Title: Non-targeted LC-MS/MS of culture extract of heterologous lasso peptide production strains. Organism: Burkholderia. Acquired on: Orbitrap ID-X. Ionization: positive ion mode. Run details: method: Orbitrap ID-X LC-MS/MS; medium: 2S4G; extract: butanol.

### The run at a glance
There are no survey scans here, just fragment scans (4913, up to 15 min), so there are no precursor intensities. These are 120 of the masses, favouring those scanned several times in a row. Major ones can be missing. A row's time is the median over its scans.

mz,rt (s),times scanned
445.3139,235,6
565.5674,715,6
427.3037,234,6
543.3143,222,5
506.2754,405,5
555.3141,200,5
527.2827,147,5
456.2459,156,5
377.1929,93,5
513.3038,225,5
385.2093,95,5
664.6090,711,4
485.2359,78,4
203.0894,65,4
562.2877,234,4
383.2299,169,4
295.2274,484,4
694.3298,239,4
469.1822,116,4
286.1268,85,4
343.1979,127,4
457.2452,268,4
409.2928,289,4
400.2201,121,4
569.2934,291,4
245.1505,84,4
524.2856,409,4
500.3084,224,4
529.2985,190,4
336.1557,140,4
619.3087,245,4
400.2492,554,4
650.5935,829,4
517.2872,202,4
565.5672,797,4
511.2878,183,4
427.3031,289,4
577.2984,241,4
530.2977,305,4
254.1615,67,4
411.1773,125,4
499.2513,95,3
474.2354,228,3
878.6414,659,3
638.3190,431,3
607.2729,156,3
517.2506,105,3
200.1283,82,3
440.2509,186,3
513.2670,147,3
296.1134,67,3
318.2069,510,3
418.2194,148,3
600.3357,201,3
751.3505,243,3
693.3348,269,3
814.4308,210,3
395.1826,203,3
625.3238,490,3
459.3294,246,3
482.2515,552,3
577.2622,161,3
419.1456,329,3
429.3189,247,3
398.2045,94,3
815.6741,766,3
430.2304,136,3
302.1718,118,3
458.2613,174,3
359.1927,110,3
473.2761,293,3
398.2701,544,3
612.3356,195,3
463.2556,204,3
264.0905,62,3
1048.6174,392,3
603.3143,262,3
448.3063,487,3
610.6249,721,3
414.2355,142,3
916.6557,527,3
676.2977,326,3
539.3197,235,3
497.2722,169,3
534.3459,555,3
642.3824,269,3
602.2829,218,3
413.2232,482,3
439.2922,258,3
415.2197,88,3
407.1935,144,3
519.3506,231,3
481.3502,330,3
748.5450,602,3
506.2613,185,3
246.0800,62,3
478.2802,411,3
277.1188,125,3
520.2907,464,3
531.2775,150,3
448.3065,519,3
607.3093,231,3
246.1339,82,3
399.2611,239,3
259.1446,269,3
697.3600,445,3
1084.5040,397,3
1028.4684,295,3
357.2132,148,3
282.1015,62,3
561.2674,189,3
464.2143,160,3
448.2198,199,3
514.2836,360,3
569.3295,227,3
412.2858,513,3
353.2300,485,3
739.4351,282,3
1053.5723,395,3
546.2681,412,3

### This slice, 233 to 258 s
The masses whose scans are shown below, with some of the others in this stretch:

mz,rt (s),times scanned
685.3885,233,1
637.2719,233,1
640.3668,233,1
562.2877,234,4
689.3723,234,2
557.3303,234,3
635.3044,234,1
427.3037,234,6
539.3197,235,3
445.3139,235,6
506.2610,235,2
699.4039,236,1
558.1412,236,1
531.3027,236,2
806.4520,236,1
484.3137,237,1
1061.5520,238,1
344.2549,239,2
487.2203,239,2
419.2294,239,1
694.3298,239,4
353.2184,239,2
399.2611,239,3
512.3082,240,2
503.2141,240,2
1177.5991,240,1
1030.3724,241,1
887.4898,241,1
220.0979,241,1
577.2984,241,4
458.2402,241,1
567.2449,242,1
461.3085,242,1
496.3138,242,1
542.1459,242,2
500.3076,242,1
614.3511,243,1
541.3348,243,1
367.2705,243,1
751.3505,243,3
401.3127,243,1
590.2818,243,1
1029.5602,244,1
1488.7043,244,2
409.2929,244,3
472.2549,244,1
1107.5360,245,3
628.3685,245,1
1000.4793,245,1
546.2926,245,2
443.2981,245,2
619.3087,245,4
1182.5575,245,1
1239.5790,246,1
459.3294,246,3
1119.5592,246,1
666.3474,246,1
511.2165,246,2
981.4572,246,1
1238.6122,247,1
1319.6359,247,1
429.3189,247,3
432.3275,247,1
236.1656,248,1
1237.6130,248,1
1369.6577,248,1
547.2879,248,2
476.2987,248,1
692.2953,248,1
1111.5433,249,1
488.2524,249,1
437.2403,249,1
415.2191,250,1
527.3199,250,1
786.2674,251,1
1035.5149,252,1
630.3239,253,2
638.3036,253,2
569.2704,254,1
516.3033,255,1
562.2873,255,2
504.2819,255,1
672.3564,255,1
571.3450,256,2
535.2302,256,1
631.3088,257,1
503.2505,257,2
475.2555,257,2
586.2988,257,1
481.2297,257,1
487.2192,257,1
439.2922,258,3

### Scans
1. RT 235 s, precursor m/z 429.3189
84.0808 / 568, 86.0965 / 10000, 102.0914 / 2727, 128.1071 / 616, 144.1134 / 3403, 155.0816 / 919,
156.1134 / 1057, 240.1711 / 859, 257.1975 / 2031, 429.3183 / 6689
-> Ion C20H41N6O4+, likely [M+H]+ of C20H40N6O4; structure open. (p = 1.00). Likely class: Carboxylic acids and derivatives.
Annotated peaks: 84.0808 C5H10N+; 86.0965 C5H12N+; 102.0914 C5H12NO+; 128.1071 C7H14NO+; 144.1134 C6H14N3O+; 155.0816 C7H11N2O2+; 156.1134 C7H14N3O+; 240.1711 C12H22N3O2+; 257.1975 C12H25N4O2+; 429.3183 C20H41N6O4+ precursor
Candidates for C20H40N6O4 [M+H]+, with the chance of each: Acetyl-leucyl-leucyl-argininol, CC(=O)NC(CC(C)C)C(=O)NC(CC(C)C)C(=O)NC(CO)CCCNC(=N)N (0.19); Acetyl-leucyl-isoleucyl-argininol, CCC(C)C(NC(=O)C(CC(C)C)NC(C)=O)C(=O)NC(CO)CCCNC(=N)N (0.10); none of these (0.71)

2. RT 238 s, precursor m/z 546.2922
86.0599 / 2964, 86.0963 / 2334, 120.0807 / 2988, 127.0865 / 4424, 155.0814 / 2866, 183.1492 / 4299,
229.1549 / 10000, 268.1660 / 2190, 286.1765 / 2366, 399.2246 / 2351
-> Ion C27H40N5O7+, likely [M+H]+ of C27H39N5O7; structure open. (p = 0.96).
Annotated peaks: 86.0599 C4H8NO+; 86.0963 C5H12N+; 120.0807 C8H10N+; 127.0865 C6H11N2O+; 155.0814 C7H11N2O2+; 183.1492 C10H19N2O+; 229.1549 C11H21N2O3+; 268.1660 C13H22N3O3+; 286.1765 C13H24N3O4+; 399.2246 C18H31N4O6+

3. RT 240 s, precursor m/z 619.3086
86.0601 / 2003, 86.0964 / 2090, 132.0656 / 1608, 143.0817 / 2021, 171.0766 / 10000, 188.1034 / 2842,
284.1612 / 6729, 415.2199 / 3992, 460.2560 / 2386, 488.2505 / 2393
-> Ion C29H43N6O9+, likely [M+H]+ of C29H42N6O9; structure open. (p = 1.00). Likely class: Carboxylic acids and derivatives.
Annotated peaks: 86.0601 C4H8NO+; 86.0964 C5H12N+; 132.0656 C5H10NO3+; 143.0817 C6H11N2O2+; 171.0766 C7H11N2O3+; 188.1034 C7H14N3O3+; 284.1612 C13H22N3O4+; 415.2199 C18H31N4O7+; 488.2505 C24H34N5O6+
Candidates for C29H42N6O9 [M+H]+, with the chance of each: CC(C)CC(NC(=O)CNC(=O)C1CC(O)CN1C(=O)C(Cc1ccccc1)NC(=O)CN)C(=O)N1CC(O)CC1C(=O)O (in silico) (0.12); CCC(C)C(NC(=O)CNC(=O)C1CC(O)CN1C(=O)C(Cc1ccccc1)NC(=O)CN)C(=O)N1CC(O)CC1C(=O)O (in silico) (0.03); none of these (0.85)

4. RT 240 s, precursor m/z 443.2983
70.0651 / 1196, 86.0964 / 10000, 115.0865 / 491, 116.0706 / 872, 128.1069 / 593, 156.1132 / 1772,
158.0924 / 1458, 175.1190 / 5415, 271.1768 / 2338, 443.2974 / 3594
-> Ion C20H39N6O5+, likely [M+H]+ of C20H38N6O5; structure open. (p = 0.99).
Annotated peaks: 70.0651 C4H8N+; 86.0964 C5H12N+; 115.0865 C5H11N2O+; 116.0706 C5H10NO2+; 128.1069 C7H14NO+; 156.1132 C7H14N3O+; 158.0924 C6H12N3O2+; 175.1190 C6H15N4O2+; 271.1768 C12H23N4O3+; 443.2974 C20H39N6O5+ precursor

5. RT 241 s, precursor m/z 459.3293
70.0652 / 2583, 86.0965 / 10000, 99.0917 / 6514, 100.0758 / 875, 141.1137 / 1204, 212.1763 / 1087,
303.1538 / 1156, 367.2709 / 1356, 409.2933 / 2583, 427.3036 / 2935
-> Losses from the precursor: CH4O to 427.3036. Low-mass fragments fit 141.1137 C6H13N4+, 100.0758 C5H10NO+, 99.0917 C5H11N2+, 86.0965 C5H12N+, 70.0652 C4H8N+. Possible markers: 86.0965 (leucine or isoleucine immonium), 70.0652 (proline immonium). Tentative formulas, best first: C21H43N6O5+, score 0.16.

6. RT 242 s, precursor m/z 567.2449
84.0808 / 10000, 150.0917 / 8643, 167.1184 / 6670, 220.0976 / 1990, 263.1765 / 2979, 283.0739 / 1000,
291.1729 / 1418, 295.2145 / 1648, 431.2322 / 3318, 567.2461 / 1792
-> Low-mass fragments fit 167.1184 C9H15N2O+, 150.0917 C9H12NO+, 84.0808 C5H10N+. Possible markers: 84.0808 (lysine or pipecolate immonium).

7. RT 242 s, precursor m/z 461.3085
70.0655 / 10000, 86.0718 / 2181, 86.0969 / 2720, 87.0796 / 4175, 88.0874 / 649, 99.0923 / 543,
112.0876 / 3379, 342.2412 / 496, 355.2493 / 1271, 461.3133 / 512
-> Best ion formula, uncertain: C20H41N6O6+. This ion alone may not settle the call. (p = 0.52).
Annotated peaks: 70.0655 C4H8N+; 86.0718 C3H8N3+; 86.0969 C5H12N+; 87.0796 C5H11O+; 88.0874 C3H10N3+; 99.0923 C5H11N2+; 112.0876 C5H10N3+; 461.3133 C20H41N6O6+ precursor

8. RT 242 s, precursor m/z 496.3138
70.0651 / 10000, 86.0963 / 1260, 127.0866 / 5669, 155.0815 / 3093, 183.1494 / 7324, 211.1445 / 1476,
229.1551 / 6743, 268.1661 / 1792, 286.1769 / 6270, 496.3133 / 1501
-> Ion C24H42N5O6+, likely [M+H]+ of C24H41N5O6; structure open. (p = 0.99).
Annotated peaks: 70.0651 C4H8N+; 86.0963 C5H12N+; 127.0866 C6H11N2O+; 155.0815 C7H11N2O2+; 183.1494 C10H19N2O+; 211.1445 C11H19N2O2+; 229.1551 C11H21N2O3+; 268.1661 C13H22N3O3+; 286.1769 C13H24N3O4+; 496.3133 C24H42N5O6+ precursor

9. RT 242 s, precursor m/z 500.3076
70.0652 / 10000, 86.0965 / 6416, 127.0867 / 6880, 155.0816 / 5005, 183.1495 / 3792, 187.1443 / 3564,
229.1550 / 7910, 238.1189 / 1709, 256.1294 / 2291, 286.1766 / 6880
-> Ion C23H42N5O7+, likely [M+H]+ of C23H41N5O7; structure open. (p = 0.96).
Annotated peaks: 70.0652 C4H8N+; 86.0965 C5H12N+; 127.0867 C6H11N2O+; 155.0816 C7H11N2O2+; 183.1495 C10H19N2O+; 187.1443 C9H19N2O2+; 229.1550 C11H21N2O3+; 238.1189 C11H16N3O3+; 256.1294 C11H18N3O4+; 286.1766 C13H24N3O4+

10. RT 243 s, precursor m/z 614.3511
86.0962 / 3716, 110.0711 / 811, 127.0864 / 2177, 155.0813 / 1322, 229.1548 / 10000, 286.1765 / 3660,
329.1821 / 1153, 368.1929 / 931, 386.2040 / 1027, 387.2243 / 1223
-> Low-mass fragments fit 155.0813 C7H11N2O2+, 127.0864 C6H11N2O+, 110.0711 C5H8N3+, 86.0962 C5H12N+. Possible markers: 86.0962 (leucine or isoleucine immonium).

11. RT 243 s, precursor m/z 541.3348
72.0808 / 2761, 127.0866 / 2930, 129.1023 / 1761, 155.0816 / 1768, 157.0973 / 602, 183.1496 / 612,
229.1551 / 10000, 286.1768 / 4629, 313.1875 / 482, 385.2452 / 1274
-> Ion C25H45N6O7+, likely [M+H]+ of C25H44N6O7; structure open. (p = 0.99). Likely class: Polypeptides.
Annotated peaks: 72.0808 C4H10N+; 127.0866 C6H11N2O+; 129.1023 C6H13N2O+; 155.0816 C7H11N2O2+; 157.0973 C7H13N2O2+; 183.1496 C10H19N2O+; 229.1551 C11H21N2O3+; 286.1768 C13H24N3O4+; 313.1875 C14H25N4O4+; 385.2452 C18H33N4O5+

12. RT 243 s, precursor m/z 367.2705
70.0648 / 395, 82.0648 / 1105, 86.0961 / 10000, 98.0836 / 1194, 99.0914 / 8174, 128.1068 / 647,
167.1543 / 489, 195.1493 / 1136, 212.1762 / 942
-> Tentative formulas, best first: C19H35N4O3+, score 0.67. The first would be C19H34N4O3 as [M+H]+. Under C19H35N4O3+: fragments: 212.1762 C11H22N3O+, 195.1493 C11H19N2O+, 167.1543 C10H19N2+, 128.1068 C7H14NO+, 99.0914 C5H11N2+, 86.0961 C5H12N+, 82.0648 C5H8N+.

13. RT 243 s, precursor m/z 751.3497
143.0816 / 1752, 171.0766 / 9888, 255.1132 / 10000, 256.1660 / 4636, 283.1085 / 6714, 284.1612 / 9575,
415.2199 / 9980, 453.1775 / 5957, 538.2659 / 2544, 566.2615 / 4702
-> Low-mass fragments fit 171.0766 C7H11N2O3+, 143.0816 C6H11N2O2+.

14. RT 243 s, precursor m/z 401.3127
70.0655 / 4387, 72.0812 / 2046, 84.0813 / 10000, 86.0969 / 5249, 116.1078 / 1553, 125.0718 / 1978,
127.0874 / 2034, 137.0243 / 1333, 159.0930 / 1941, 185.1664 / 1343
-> Ion C20H41N4O4+, likely [M+H]+ of C20H40N4O4; structure open. (p = 0.93). Likely class: Carboxylic acids and derivatives. This scan alone may not settle the call.
Annotated peaks: 70.0655 C4H8N+; 72.0812 C4H10N+; 84.0813 C5H10N+; 86.0969 C5H12N+; 116.1078 C6H14NO+; 125.0718 C6H9N2O+; 127.0874 C6H11N2O+; 137.0243 C7H5O3+

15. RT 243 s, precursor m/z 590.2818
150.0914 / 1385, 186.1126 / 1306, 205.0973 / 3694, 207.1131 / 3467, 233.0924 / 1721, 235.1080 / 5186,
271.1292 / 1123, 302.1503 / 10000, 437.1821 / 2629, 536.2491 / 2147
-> Losses from the precursor: 3 H2O to 536.2491. Low-mass fragments fit 150.0914 C9H12NO+.

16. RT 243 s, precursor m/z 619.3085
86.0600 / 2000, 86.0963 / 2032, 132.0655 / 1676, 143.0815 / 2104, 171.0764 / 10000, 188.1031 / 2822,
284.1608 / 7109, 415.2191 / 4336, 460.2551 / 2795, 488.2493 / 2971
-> Ion C29H43N6O9+, likely [M+H]+ of C29H42N6O9; structure open. (p = 1.00).
Annotated peaks: 86.0600 C4H8NO+; 86.0963 C5H12N+; 132.0655 C5H10NO3+; 143.0815 C6H11N2O2+; 171.0764 C7H11N2O3+; 188.1031 C7H14N3O3+; 284.1608 C13H22N3O4+; 415.2191 C18H31N4O7+; 488.2493 C24H34N5O6+
Candidates for C29H42N6O9 [M+H]+, with the chance of each: CC(C)CC(NC(=O)CNC(=O)C1CC(O)CN1C(=O)C(Cc1ccccc1)NC(=O)CN)C(=O)N1CC(O)CC1C(=O)O (in silico) (0.12); CCC(C)C(NC(=O)CNC(=O)C1CC(O)CN1C(=O)C(Cc1ccccc1)NC(=O)CN)C(=O)N1CC(O)CC1C(=O)O (in silico) (0.03); none of these (0.85)

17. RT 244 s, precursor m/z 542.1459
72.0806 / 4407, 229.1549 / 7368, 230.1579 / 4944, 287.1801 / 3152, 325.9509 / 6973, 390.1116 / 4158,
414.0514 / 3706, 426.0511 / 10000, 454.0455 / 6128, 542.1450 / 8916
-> Low-mass fragments fit 72.0806 C4H10N+.

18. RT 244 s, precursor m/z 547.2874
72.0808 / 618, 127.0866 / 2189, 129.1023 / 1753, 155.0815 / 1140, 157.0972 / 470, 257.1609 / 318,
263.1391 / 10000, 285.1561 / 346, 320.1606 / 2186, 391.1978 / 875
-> Ion C26H39N6O7+, likely [M+H]+ of C26H38N6O7; structure open. (p = 0.99).
Annotated peaks: 72.0808 C4H10N+; 127.0866 C6H11N2O+; 129.1023 C6H13N2O+; 155.0815 C7H11N2O2+; 157.0972 C7H13N2O2+; 263.1391 C14H19N2O3+; 320.1606 C16H22N3O4+; 391.1978 C19H27N4O5+

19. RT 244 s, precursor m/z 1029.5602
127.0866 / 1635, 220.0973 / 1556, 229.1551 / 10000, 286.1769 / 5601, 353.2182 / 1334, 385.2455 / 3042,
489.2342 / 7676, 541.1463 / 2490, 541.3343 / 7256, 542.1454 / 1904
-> Low-mass fragments fit 127.0866 C6H11N2O+.

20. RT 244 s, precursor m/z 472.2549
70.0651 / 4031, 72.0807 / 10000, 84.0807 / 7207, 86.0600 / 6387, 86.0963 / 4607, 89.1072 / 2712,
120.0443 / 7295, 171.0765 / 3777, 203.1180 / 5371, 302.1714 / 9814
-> Ion C24H34N5O5+, likely [M+H]+ of C24H33N5O5; structure open. (p = 0.90).
Annotated peaks: 70.0651 C4H8N+; 72.0807 C4H10N+; 84.0807 C5H10N+; 86.0600 C4H8NO+; 86.0963 C5H12N+; 89.1072 C4H13N2+; 120.0443 C7H6NO+; 171.0765 C7H11N2O3+; 203.1180 C12H15N2O+; 302.1714 C13H24N3O5+

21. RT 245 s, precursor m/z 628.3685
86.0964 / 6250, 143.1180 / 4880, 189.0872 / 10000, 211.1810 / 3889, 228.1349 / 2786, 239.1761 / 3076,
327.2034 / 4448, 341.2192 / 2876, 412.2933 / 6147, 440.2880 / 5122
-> Ion C28H50N7O9+, likely [M+H]+ of C28H49N7O9; structure open. (p = 0.95).
Annotated peaks: 86.0964 C5H12N+; 143.1180 C7H15N2O+; 189.0872 C7H13N2O4+; 211.1810 C12H23N2O+; 228.1349 C10H18N3O3+; 239.1761 C13H23N2O2+; 327.2034 C15H27N4O4+; 341.2192 C16H29N4O4+; 440.2880 C21H38N5O5+

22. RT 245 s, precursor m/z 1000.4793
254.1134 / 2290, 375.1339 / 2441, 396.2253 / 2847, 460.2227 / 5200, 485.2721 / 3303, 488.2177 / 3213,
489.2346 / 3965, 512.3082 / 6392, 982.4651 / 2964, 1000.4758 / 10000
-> No annotation.

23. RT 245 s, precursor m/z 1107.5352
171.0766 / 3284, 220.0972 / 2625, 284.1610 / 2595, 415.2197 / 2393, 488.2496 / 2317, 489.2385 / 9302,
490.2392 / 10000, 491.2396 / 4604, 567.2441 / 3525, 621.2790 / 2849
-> Low-mass fragments fit 171.0766 C7H11N2O3+.

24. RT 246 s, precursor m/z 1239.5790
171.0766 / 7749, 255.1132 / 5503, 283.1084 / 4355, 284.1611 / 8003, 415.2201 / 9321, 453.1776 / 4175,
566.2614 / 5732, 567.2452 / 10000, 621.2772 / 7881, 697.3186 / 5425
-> Low-mass fragments fit 171.0766 C7H11N2O3+.

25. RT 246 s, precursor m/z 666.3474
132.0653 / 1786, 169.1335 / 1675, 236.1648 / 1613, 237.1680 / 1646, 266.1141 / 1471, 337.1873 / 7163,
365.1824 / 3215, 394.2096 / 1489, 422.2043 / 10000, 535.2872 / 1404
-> Low-mass fragments fit 169.1335 C9H17N2O+, 132.0653 C5H10NO3+.

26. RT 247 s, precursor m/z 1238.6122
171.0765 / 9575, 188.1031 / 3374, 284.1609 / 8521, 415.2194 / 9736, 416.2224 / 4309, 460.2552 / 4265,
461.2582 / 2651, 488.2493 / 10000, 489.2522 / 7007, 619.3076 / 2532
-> Low-mass fragments fit 171.0765 C7H11N2O3+.

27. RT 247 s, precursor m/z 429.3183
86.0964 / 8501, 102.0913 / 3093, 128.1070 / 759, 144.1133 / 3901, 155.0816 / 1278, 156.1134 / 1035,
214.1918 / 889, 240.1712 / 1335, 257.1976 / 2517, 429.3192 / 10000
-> Ion C20H41N6O4+, likely [M+H]+ of C20H40N6O4; structure open. (p = 1.00). Likely class: Carboxylic acids and derivatives.
Annotated peaks: 86.0964 C5H12N+; 102.0913 C5H12NO+; 128.1070 C7H14NO+; 144.1133 C6H14N3O+; 155.0816 C7H11N2O2+; 156.1134 C7H14N3O+; 214.1918 C11H24N3O+; 240.1712 C12H22N3O2+; 257.1976 C12H25N4O2+; 429.3192 C20H41N6O4+ precursor
Candidates for C20H40N6O4 [M+H]+, with the chance of each: Acetyl-leucyl-leucyl-argininol, CC(=O)NC(CC(C)C)C(=O)NC(CC(C)C)C(=O)NC(CO)CCCNC(=N)N (0.19); Acetyl-leucyl-isoleucyl-argininol, CCC(C)C(NC(=O)C(CC(C)C)NC(C)=O)C(=O)NC(CO)CCCNC(=N)N (0.10); none of these (0.71)

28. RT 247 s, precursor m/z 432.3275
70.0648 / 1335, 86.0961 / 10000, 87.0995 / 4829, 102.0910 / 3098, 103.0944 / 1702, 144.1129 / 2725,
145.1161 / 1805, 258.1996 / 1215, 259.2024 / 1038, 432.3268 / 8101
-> Low-mass fragments fit 144.1129 C6H14N3O+, 86.0961 C5H12N+, 70.0648 C4H8N+. Possible markers: 86.0961 (leucine or isoleucine immonium).

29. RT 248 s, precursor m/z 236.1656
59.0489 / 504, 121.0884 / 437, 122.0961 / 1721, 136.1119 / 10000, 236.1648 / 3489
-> Ion formula C14H22NO2+; adduct and structure open. (p = 0.93).
Annotated peaks: 59.0489 C3H7O+; 122.0961 C8H12N+; 136.1119 C9H14N+; 236.1648 C14H22NO2+ precursor

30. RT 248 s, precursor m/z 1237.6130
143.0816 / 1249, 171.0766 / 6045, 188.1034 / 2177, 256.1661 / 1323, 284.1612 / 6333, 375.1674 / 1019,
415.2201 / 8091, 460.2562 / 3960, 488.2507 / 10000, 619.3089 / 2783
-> Comes out with scan 3, and the two masses fit one molecule, C29H42N6O9, as [M+H]+ there and [2M+H]+ here. That would make the ion C58H85N12O18+.
Annotated peaks: 143.0816 C6H11N2O2+; 171.0766 C7H11N2O3+; 188.1034 C7H14N3O3+; 256.1661 C12H22N3O3+

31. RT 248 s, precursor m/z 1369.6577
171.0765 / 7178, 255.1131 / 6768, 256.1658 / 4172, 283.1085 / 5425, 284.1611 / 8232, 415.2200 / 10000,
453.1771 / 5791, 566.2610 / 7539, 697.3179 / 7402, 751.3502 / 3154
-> Low-mass fragments fit 171.0765 C7H11N2O3+.

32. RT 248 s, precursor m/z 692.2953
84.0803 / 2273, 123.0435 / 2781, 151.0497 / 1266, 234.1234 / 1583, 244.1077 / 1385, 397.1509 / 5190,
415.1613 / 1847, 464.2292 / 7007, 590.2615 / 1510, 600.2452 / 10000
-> Low-mass fragments fit 84.0803 C5H10N+. Possible markers: 84.0803 (lysine or pipecolate immonium).

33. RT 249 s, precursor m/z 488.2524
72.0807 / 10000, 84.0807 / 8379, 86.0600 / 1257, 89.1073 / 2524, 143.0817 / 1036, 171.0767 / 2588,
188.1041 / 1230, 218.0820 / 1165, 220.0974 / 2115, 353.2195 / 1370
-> Ion C24H34N5O6+, likely [M+H]+ of C24H33N5O6; structure open. This scan alone may not settle the call. (p = 0.78).
Annotated peaks: 72.0807 C4H10N+; 84.0807 C5H10N+; 86.0600 C4H8NO+; 89.1073 C4H13N2+; 143.0817 C6H11N2O2+; 171.0767 C7H11N2O3+; 218.0820 C12H12NO3+; 220.0974 C12H14NO3+; 353.2195 C17H29N4O4+
Candidates for C24H33N5O6 [M+H]+, with the chance of each: CC(C)CC1NC(=O)CNC(=O)C2CC(O)CN2C(=O)C(Cc2ccccc2)NC(=O)CNC1=O (in silico) (0.06); CCC(C)C1NC(=O)CNC(=O)C2CC(O)CN2C(=O)C(Cc2ccccc2)NC(=O)CNC1=O (in silico) (0.05); none of these (0.89)

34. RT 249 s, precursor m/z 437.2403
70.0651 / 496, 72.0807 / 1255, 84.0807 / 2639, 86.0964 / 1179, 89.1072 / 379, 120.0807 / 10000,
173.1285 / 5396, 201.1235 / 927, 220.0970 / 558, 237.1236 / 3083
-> Ion C21H33N4O6+, likely [M+H]+ of C21H32N4O6; structure open. (p = 0.98). Likely class: Polypeptides.
Annotated peaks: 70.0651 C4H8N+; 72.0807 C4H10N+; 84.0807 C5H10N+; 86.0964 C5H12N+; 120.0807 C8H10N+; 173.1285 C8H17N2O2+; 201.1235 C9H17N2O3+; 220.0970 C12H14NO3+; 237.1236 C12H17N2O3+

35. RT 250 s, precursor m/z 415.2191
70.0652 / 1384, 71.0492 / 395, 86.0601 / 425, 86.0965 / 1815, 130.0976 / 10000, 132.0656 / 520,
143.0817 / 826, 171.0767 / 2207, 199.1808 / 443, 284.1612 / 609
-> Best ion formula, uncertain: C18H31N4O7+. May be an in-source fragment. (p = 0.69).
Annotated peaks: 70.0652 C4H8N+; 86.0601 C4H8NO+; 86.0965 C5H12N+; 130.0976 C5H12N3O+; 132.0656 C5H10NO3+; 143.0817 C6H11N2O2+; 171.0767 C7H11N2O3+; 199.1808 C11H23N2O+; 284.1612 C13H22N3O4+

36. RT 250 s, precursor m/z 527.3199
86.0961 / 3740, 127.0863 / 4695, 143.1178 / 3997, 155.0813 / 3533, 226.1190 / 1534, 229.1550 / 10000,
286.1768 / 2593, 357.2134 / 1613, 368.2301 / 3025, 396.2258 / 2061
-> Ion C24H43N6O7+, likely [M+H]+ of C24H42N6O7; structure open. (p = 0.98).
Annotated peaks: 86.0961 C5H12N+; 127.0863 C6H11N2O+; 143.1178 C7H15N2O+; 155.0813 C7H11N2O2+; 226.1190 C10H16N3O3+; 229.1550 C11H21N2O3+; 286.1768 C13H24N3O4+; 357.2134 C16H29N4O5+; 368.2301 C17H30N5O4+

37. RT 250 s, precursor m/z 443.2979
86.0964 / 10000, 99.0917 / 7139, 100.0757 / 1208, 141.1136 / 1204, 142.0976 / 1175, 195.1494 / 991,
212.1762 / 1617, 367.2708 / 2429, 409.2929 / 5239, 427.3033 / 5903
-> Ion C20H39N6O5+, likely [M+H]+ of C20H38N6O5; structure open. (p = 0.99). Likely class: Carboxylic acids and derivatives.
Annotated peaks: 86.0964 C5H12N+; 99.0917 C5H11N2+; 100.0757 C5H10NO+; 141.1136 C6H13N4+; 142.0976 C6H12N3O+; 195.1494 C11H19N2O+; 212.1762 C11H22N3O+; 367.2708 C19H35N4O3+

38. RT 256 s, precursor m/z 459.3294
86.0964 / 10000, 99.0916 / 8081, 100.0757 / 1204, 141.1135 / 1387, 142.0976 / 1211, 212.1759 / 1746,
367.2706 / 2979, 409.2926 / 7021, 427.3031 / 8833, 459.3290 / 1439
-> Losses from the precursor: CH4O to 427.3031. Low-mass fragments fit 142.0976 C6H12N3O+, 141.1135 C6H13N4+, 100.0757 C5H10NO+, 99.0916 C5H11N2+, 86.0964 C5H12N+. Possible markers: 86.0964 (leucine or isoleucine immonium). Tentative formulas, best first: C21H43N6O5+, score 0.32.

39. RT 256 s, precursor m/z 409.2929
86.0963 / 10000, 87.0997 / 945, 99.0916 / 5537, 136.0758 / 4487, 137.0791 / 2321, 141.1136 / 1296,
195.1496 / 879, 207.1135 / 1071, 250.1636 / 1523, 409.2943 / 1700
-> Ion formula C20H37N6O3+; adduct and structure open. (p = 0.98).
Annotated peaks: 86.0963 C5H12N+; 99.0916 C5H11N2+; 136.0758 C8H10NO+; 141.1136 C6H13N4+; 195.1496 C11H19N2O+; 207.1135 C11H15N2O2+; 409.2943 C20H37N6O3+ precursor

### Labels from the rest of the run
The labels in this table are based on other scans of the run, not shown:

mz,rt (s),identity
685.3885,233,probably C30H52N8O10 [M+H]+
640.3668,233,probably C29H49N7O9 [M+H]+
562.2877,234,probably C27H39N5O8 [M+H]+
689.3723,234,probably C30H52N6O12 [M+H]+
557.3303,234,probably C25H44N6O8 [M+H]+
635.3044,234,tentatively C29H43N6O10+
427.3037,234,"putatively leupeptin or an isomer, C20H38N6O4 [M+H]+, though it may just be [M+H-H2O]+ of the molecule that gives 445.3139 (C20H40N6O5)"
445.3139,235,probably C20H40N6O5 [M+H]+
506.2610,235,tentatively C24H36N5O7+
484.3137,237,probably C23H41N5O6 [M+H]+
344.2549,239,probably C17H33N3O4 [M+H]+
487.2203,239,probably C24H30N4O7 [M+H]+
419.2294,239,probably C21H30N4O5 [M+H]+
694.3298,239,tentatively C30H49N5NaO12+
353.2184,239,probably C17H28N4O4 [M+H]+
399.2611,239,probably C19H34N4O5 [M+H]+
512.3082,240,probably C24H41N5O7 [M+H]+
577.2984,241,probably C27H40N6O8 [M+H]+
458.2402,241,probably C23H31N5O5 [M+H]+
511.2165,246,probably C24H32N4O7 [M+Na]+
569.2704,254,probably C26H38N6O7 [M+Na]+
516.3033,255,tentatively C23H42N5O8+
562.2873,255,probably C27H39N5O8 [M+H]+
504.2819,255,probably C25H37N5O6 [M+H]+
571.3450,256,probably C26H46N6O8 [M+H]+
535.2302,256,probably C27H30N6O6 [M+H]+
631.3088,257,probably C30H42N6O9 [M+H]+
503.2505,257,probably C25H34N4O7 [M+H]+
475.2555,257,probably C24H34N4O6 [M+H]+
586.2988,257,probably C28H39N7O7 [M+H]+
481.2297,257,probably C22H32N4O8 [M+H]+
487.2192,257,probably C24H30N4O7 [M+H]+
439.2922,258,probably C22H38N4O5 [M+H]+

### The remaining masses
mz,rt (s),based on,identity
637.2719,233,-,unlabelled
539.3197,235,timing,probably [M+H-H2O]+ of the molecule that gives 557.3303 (C25H44N6O8)
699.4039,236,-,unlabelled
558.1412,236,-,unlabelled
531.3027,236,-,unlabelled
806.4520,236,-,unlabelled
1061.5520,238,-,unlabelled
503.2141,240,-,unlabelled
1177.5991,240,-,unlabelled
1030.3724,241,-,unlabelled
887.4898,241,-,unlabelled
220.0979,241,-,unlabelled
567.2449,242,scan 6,unlabelled
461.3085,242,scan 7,tentatively C20H41N6O6+
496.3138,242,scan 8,probably C24H41N5O6 [M+H]+
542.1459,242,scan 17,unlabelled
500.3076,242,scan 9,probably C23H41N5O7 [M+H]+
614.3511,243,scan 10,unlabelled
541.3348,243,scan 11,probably C25H44N6O7 [M+H]+
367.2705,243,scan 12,unlabelled
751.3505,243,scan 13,unlabelled
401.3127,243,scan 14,probably C20H40N4O4 [M+H]+
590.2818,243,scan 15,unlabelled
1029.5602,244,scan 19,unlabelled
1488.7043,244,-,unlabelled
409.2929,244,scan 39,C20H37N6O3+
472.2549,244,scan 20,probably C24H33N5O5 [M+H]+
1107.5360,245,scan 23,unlabelled
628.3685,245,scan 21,probably C28H49N7O9 [M+H]+
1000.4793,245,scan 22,unlabelled
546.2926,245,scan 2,probably C27H39N5O7 [M+H]+
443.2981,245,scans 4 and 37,probably C20H38N6O5 [M+H]+
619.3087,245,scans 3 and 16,probably C29H42N6O9 [M+H]+
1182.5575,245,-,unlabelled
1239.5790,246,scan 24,unlabelled
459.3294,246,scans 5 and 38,unlabelled
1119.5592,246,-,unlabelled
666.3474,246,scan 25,unlabelled
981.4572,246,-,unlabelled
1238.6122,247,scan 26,unlabelled
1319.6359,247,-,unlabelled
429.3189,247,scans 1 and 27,probably C20H40N6O4 [M+H]+
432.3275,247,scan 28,unlabelled
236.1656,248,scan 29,C14H22NO2+
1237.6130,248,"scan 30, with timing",probably [2M+H]+ of the molecule that gives 619.3087 (C29H42N6O9)
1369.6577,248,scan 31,unlabelled
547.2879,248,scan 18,probably C26H38N6O7 [M+H]+
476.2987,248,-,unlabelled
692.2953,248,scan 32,unlabelled
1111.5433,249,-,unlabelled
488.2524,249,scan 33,probably C24H33N5O6 [M+H]+
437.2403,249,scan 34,probably C21H32N4O6 [M+H]+
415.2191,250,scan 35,tentatively C18H31N4O7+
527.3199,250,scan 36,probably C24H42N6O7 [M+H]+
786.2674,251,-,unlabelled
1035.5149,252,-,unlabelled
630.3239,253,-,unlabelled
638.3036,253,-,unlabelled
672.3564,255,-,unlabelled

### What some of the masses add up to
- At 234 s, 2 masses probably come from one molecule, C25H44N6O8: 557.3303 [M+H]+ and 539.3197 [M+H-H2O]+.
- At 245 s, 2 masses probably come from one molecule, C29H42N6O9: 619.3087 [M+H]+ and 1237.6130 [2M+H]+.